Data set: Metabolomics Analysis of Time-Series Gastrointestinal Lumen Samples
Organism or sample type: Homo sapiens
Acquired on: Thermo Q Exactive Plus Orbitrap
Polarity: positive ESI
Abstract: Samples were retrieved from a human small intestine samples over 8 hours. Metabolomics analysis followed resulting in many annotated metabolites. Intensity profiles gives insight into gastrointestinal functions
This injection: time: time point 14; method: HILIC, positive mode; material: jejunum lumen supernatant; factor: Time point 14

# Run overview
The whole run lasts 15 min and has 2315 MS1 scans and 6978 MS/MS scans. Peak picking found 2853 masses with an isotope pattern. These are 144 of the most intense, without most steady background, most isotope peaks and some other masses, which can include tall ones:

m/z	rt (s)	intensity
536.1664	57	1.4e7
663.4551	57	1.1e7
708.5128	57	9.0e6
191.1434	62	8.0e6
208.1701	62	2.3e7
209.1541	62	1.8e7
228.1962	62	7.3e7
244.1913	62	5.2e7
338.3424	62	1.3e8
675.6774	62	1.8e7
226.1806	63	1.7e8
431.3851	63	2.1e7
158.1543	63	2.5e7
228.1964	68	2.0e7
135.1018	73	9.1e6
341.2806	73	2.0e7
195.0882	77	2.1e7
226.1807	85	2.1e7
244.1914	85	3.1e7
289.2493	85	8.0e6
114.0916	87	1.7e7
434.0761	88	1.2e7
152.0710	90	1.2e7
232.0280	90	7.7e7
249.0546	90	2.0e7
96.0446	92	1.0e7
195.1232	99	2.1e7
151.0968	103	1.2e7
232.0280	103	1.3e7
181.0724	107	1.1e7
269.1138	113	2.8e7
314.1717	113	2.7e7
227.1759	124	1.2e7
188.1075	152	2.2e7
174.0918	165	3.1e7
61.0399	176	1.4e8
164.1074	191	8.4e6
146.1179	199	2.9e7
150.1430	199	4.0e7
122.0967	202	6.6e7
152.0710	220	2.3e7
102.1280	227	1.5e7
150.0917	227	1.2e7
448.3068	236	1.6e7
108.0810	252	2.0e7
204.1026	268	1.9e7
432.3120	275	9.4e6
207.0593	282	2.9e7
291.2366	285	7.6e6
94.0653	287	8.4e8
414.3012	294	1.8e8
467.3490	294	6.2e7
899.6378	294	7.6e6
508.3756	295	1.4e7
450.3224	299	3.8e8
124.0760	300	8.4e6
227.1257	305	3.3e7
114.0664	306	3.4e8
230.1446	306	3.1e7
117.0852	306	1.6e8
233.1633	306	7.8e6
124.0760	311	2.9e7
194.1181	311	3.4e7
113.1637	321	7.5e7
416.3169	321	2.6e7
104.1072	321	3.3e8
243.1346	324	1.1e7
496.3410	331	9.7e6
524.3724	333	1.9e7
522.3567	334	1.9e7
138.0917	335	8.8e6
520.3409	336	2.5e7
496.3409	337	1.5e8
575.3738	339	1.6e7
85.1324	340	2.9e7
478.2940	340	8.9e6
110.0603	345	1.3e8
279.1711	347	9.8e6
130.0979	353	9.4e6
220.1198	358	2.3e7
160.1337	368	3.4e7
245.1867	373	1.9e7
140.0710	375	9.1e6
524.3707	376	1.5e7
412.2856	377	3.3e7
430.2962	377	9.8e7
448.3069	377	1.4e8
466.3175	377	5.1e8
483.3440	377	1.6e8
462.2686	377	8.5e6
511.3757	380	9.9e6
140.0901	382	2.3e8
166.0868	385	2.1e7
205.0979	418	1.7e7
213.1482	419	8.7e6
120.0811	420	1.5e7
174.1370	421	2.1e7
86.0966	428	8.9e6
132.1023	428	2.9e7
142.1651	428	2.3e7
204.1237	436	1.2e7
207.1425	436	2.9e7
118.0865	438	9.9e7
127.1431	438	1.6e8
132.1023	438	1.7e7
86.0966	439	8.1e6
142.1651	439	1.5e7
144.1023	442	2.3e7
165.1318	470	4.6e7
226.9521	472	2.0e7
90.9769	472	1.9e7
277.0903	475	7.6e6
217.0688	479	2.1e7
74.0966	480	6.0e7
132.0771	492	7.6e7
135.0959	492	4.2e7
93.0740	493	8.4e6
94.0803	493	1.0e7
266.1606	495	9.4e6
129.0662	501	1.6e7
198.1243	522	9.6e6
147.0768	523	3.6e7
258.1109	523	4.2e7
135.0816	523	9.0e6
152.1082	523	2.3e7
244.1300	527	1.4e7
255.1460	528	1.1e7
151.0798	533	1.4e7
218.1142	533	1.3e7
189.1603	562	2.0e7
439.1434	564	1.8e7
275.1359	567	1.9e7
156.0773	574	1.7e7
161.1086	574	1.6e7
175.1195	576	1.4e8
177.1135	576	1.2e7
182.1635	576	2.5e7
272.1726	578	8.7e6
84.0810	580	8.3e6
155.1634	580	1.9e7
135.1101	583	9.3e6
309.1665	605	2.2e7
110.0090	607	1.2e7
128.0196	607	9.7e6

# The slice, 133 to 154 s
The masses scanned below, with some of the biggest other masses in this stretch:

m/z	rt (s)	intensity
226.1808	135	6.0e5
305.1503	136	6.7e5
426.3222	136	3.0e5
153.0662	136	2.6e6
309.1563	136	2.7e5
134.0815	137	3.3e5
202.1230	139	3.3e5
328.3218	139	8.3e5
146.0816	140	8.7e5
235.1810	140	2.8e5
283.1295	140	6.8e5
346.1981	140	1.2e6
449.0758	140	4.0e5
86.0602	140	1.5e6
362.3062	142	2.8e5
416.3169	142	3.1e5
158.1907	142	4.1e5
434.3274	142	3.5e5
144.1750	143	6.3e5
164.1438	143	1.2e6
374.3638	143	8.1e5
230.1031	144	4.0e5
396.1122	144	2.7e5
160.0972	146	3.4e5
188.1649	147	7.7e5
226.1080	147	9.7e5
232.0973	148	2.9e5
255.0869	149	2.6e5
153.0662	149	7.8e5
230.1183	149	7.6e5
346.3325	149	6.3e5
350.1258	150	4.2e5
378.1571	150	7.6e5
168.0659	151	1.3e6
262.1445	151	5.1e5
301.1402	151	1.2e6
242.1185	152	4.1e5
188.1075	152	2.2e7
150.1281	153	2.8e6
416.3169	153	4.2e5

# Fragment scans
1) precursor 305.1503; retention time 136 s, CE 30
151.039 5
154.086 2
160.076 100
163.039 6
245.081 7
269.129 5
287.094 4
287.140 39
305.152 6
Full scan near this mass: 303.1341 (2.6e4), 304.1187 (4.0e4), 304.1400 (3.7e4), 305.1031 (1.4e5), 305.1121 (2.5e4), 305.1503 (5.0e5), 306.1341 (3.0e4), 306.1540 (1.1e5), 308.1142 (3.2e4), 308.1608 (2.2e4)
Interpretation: Fragments: 287.140 C16H19N2O3+, 245.081 C14H13O4+, 163.039 C9H7O3+, 160.076 C10H10NO+. C16H21N2O4+; most likely C16H20N2O4 as [M+H]+. No structure assigned. Estimated probability 0.97.
Possible structures for C16H20N2O4 [M+H]+ (probability):
  O=C(O)CCCCC(=O)NCCc1c[nH]c2ccc(O)cc12 (in silico), p=17%
  COc1ccc2c(ccn2CCC(=O)NCCCC(=O)O)c1, p=4%
  none of these, p=79%

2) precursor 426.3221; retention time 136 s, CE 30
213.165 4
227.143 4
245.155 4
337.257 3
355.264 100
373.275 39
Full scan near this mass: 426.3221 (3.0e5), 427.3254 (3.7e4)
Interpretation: Fragment formulas: 373.275 C24H37O3+, 355.264 C24H35O2+. The ion is C24H44NO5+. Estimated probability 1.00. Class: Steroids and steroid derivatives.

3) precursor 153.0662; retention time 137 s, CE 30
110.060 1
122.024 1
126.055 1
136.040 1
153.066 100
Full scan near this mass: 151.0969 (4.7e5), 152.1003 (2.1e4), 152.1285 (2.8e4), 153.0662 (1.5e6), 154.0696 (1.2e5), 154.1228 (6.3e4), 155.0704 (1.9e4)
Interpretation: Best structure, with high confidence: N1-Methyl-2-pyridone-5-carboxamide, Cn1cc(C(N)=O)ccc1=O (C7H8N2O2, [M+H]+). Estimated probability 0.94. Class: Pyridines and derivatives.
Possible structures for C7H8N2O2 [M+H]+ (probability):
  N1-Methyl-2-pyridone-5-carboxamide, Cn1cc(C(N)=O)ccc1=O, p=94%
  none of these, p=6%

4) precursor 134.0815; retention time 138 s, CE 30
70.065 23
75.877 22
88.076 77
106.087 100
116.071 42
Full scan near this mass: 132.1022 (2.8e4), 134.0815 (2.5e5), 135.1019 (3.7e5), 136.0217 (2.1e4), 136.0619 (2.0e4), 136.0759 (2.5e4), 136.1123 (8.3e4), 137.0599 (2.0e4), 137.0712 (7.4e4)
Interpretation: Fragments: 106.087 C4H12NO2+, 88.076 C4H10NO+. [M+H]+ of C5H11NO3: N,N-Bis(2-hydroxyethyl)formamide, O=CN(CCO)CCO, or an isomer much like it. Estimated probability 0.98. Class: Carboxylic acids and derivatives.
Possible structures for C5H11NO3 [M+H]+ (probability):
  N,N-Bis(2-hydroxyethyl)formamide, O=CN(CCO)CCO, p=30%
  none of these, p=70%

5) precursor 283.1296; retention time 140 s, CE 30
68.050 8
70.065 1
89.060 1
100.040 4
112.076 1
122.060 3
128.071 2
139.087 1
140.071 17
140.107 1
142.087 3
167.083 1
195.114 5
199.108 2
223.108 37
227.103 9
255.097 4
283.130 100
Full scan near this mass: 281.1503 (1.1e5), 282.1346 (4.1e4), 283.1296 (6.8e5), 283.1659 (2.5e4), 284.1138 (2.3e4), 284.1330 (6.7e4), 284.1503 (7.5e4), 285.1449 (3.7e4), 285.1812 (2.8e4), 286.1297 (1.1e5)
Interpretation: The ion is C13H19N2O5+. Estimated probability 0.98. Class: Carboxylic acids and derivatives.

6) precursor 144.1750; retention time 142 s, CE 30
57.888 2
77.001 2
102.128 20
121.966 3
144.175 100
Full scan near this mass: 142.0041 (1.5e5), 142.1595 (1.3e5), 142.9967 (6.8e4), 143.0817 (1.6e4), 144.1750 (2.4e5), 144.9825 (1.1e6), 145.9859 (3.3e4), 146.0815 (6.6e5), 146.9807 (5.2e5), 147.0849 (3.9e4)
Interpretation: Mass differences fit C3H6 to 102.128. Tentatively Tripropylamine, CCCN(CCC)CCC (C9H21N, [M+H]+). Estimated probability 0.60. Class: Organonitrogen compounds.
Possible structures for C9H21N [M+H]+ (probability):
  Tripropylamine, CCCN(CCC)CCC, p=60%
  none of these, p=40%

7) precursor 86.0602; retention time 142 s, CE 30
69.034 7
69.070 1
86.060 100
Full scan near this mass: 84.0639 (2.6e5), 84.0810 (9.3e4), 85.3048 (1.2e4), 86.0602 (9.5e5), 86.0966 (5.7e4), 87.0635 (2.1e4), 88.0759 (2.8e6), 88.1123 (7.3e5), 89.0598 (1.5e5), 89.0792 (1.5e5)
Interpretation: The ion is C4H8NO+. Estimated probability 1.00.

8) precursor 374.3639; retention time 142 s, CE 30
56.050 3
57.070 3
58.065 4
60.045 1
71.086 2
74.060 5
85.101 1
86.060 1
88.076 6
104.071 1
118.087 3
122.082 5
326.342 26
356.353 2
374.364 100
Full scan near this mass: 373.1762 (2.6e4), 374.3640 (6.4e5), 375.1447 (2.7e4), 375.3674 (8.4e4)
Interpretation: Assigned ions: 326.342 C21H44NO+, 122.082 C4H12NO3+, 88.076 C4H10NO+. Tentatively N,N-bis(2-hydroxyethyl)octadecan-1-amine oxide, CCCCCCCCCCCCCCCCCC[N+]([O-])(CCO)CCO or a related isomer (C22H47NO3, [M+H]+). Estimated probability 0.60. Class: Organonitrogen compounds.

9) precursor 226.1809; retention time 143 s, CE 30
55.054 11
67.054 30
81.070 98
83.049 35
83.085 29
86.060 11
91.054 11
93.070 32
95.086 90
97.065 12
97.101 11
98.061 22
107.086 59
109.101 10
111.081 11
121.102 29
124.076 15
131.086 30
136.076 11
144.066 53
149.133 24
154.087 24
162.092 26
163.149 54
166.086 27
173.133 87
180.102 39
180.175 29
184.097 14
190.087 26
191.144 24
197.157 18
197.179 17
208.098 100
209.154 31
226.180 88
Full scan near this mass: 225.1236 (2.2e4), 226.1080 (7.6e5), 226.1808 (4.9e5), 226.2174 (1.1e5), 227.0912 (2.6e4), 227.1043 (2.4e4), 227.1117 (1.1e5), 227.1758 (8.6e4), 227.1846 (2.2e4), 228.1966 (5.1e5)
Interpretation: Mass differences fit NH3 to 209.154. Tentative composition C13H24NO2+. Estimated probability 0.62. The spectrum may be mixed.

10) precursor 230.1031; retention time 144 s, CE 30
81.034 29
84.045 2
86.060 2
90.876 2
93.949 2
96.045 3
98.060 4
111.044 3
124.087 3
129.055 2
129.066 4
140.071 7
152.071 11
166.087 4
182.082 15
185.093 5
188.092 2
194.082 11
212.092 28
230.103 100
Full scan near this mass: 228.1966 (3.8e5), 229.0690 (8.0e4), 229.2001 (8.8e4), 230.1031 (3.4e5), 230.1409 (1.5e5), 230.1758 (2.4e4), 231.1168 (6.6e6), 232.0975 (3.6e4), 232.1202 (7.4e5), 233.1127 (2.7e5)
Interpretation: Assigned product ions: 212.092 C10H14NO4+, 81.034 C5H5O+. Tentative composition C10H16NO5+. Estimated probability 0.70.
Possible structures for C10H17NO6 [M+H-H2O]+ (probability):
  C=CC(=O)N(C)C1C(O)OC(CO)C(O)C1O, p=10%
  CC(=O)N(C(C)=O)C1COC(CO)C(O)C1O (in silico), p=5%
  none of these, p=85%

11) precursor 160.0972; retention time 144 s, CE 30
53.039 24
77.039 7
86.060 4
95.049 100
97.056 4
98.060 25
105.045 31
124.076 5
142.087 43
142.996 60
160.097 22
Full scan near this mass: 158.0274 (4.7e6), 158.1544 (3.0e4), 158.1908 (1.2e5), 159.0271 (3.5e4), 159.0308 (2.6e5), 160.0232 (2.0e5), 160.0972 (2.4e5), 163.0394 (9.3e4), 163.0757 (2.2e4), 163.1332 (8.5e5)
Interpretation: Peaks explained: 142.087 C7H12NO2+, 124.076 C7H10NO+, 98.060 C5H8NO+, 95.049 C6H7O+, 77.039 C6H5+, 53.039 C4H5+. C7H14NO3+; most likely C7H13NO3 as [M+H]+. No structure assigned. Estimated probability 0.91.
Possible structures for C7H13NO3 [M+H]+ (probability):
  calystegine A3, OC1CC2CCC(O)(N2)C1O, p=13%
  8-azabicyclo[3.2.1]octane-1,2,7-triol, OC1CCC2CC(O)C1(O)N2, p=8%
  none of these, p=79%

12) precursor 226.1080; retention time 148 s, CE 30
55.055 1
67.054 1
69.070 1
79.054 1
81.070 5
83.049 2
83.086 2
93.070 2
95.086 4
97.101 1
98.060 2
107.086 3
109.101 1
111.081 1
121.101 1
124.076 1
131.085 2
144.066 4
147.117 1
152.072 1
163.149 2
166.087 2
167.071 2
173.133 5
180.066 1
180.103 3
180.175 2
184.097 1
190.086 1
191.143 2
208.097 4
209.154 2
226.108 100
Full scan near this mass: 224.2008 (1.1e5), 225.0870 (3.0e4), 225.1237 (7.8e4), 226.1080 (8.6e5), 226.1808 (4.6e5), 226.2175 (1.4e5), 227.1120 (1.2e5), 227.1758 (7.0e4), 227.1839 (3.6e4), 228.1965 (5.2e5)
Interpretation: Fragment formulas: 144.066 C6H10NO3+, 81.070 C6H9+. The ion is C11H16NO4+. Estimated probability 0.92.

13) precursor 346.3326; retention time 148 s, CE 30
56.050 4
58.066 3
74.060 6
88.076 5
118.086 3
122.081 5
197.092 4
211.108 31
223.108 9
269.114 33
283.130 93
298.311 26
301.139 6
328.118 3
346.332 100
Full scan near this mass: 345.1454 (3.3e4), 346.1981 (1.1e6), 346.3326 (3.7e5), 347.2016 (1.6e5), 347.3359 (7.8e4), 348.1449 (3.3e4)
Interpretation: Tentative composition C20H44NO3+. Another ion of the same compound would help confirm this. Much of the strong signal is not assigned to this ion. The spectrum may be mixed.

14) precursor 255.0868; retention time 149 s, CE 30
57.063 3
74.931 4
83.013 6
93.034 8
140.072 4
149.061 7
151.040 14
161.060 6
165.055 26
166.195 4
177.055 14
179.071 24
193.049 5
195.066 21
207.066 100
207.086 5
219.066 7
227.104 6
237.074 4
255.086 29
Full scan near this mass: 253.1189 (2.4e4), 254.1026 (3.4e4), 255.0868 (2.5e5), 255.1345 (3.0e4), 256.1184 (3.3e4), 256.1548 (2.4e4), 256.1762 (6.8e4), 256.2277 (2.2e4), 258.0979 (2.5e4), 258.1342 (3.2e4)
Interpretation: Fragment formulas: 207.066 C11H11O4+, 165.055 C9H9O3+. The ion is C12H15O6+. Estimated probability 0.99.

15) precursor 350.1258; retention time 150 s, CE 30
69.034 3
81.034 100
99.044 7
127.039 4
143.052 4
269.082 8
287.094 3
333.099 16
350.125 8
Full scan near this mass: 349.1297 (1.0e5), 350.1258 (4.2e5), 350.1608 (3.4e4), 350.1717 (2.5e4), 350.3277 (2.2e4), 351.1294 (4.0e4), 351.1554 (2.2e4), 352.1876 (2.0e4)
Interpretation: Mass differences fit NH3 to 333.099. Assigned ions: 333.099 C18H13N4O3+, 269.082 C17H9N4+, 99.044 C5H7O2+, 81.034 C5H5O+. Tentative composition C18H16N5O3+. Estimated probability 0.54.

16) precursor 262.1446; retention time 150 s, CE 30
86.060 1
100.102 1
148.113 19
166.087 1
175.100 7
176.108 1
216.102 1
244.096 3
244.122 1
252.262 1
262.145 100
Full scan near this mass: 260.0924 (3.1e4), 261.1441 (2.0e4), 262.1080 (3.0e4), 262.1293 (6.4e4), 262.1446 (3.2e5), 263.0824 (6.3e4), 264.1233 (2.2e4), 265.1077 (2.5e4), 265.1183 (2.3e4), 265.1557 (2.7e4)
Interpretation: Fragment formulas: 216.102 C13H14NO2+, 166.087 C9H12NO2+, 148.113 C10H14N+, 86.060 C4H8NO+. The ion is C15H20NO3+. Estimated probability 0.96.

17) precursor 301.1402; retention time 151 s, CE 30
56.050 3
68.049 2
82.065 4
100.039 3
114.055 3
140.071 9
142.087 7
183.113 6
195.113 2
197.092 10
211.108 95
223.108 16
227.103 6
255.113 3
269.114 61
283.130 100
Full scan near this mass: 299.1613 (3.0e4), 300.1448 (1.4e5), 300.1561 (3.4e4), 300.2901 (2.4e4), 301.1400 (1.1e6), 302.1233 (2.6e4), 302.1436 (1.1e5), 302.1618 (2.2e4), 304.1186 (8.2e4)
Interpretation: Peaks explained: 283.130 C13H19N2O5+, 269.114 C12H17N2O5+, 211.108 C10H15N2O3+. The ion is C13H21N2O6+. Estimated probability 0.99.

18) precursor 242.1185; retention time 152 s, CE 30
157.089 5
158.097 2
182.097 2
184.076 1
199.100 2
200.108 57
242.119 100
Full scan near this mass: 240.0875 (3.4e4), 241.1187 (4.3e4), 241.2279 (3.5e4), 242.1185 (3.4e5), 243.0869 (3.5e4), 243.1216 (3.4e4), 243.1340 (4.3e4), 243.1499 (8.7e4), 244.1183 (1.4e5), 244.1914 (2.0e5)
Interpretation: Mass differences fit C2H2O to 200.108. C15H16NO2+; most likely C15H15NO2 as [M+H]+. No structure assigned. Estimated probability 0.84.

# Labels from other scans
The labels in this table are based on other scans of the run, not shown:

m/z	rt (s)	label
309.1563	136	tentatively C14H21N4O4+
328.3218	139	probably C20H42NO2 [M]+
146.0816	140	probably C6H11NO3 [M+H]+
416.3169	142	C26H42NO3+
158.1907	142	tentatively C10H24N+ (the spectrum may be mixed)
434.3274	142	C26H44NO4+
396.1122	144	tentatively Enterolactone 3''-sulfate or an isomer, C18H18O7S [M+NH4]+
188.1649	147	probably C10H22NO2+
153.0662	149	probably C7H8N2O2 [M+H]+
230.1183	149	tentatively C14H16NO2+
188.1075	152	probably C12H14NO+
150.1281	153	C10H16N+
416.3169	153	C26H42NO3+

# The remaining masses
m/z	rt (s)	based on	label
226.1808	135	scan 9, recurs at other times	tentatively C13H24NO2+ (the spectrum may be mixed) (perhaps background, or a peak's tail)
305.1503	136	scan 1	probably C16H20N2O4 [M+H]+
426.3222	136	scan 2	C24H44NO5+
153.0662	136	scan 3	N1-Methyl-2-pyridone-5-carboxamide, C7H8N2O2 [M+H]+
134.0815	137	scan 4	N,N-Bis(2-hydroxyethyl)formamide or an isomer, C5H11NO3 [M+H]+, usually a lab contaminant
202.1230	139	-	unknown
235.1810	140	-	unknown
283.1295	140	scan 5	C13H19N2O5+
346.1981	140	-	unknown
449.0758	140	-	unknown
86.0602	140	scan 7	C4H8NO+
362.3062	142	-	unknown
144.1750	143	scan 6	tentatively Tripropylamine, C9H21N [M+H]+, usually a lab contaminant
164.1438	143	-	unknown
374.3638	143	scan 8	tentatively N,N-bis(2-hydroxyethyl)octadecan-1-amine oxide or an isomer, C22H47NO3 [M+H]+, usually a lab contaminant
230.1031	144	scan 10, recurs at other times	tentatively C10H16NO5+ (perhaps background, or a peak's tail)
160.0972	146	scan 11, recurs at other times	probably C7H13NO3 [M+H]+ (perhaps background, or a peak's tail)
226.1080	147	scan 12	C11H16NO4+
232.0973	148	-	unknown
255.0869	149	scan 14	C12H15O6+
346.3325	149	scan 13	tentatively C20H44NO3+ (the spectrum may be mixed)
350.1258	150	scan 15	tentatively C18H16N5O3+
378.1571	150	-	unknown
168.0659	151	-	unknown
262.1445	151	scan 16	C15H20NO3+
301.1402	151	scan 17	C13H21N2O6+
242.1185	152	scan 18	probably C15H15NO2 [M+H]+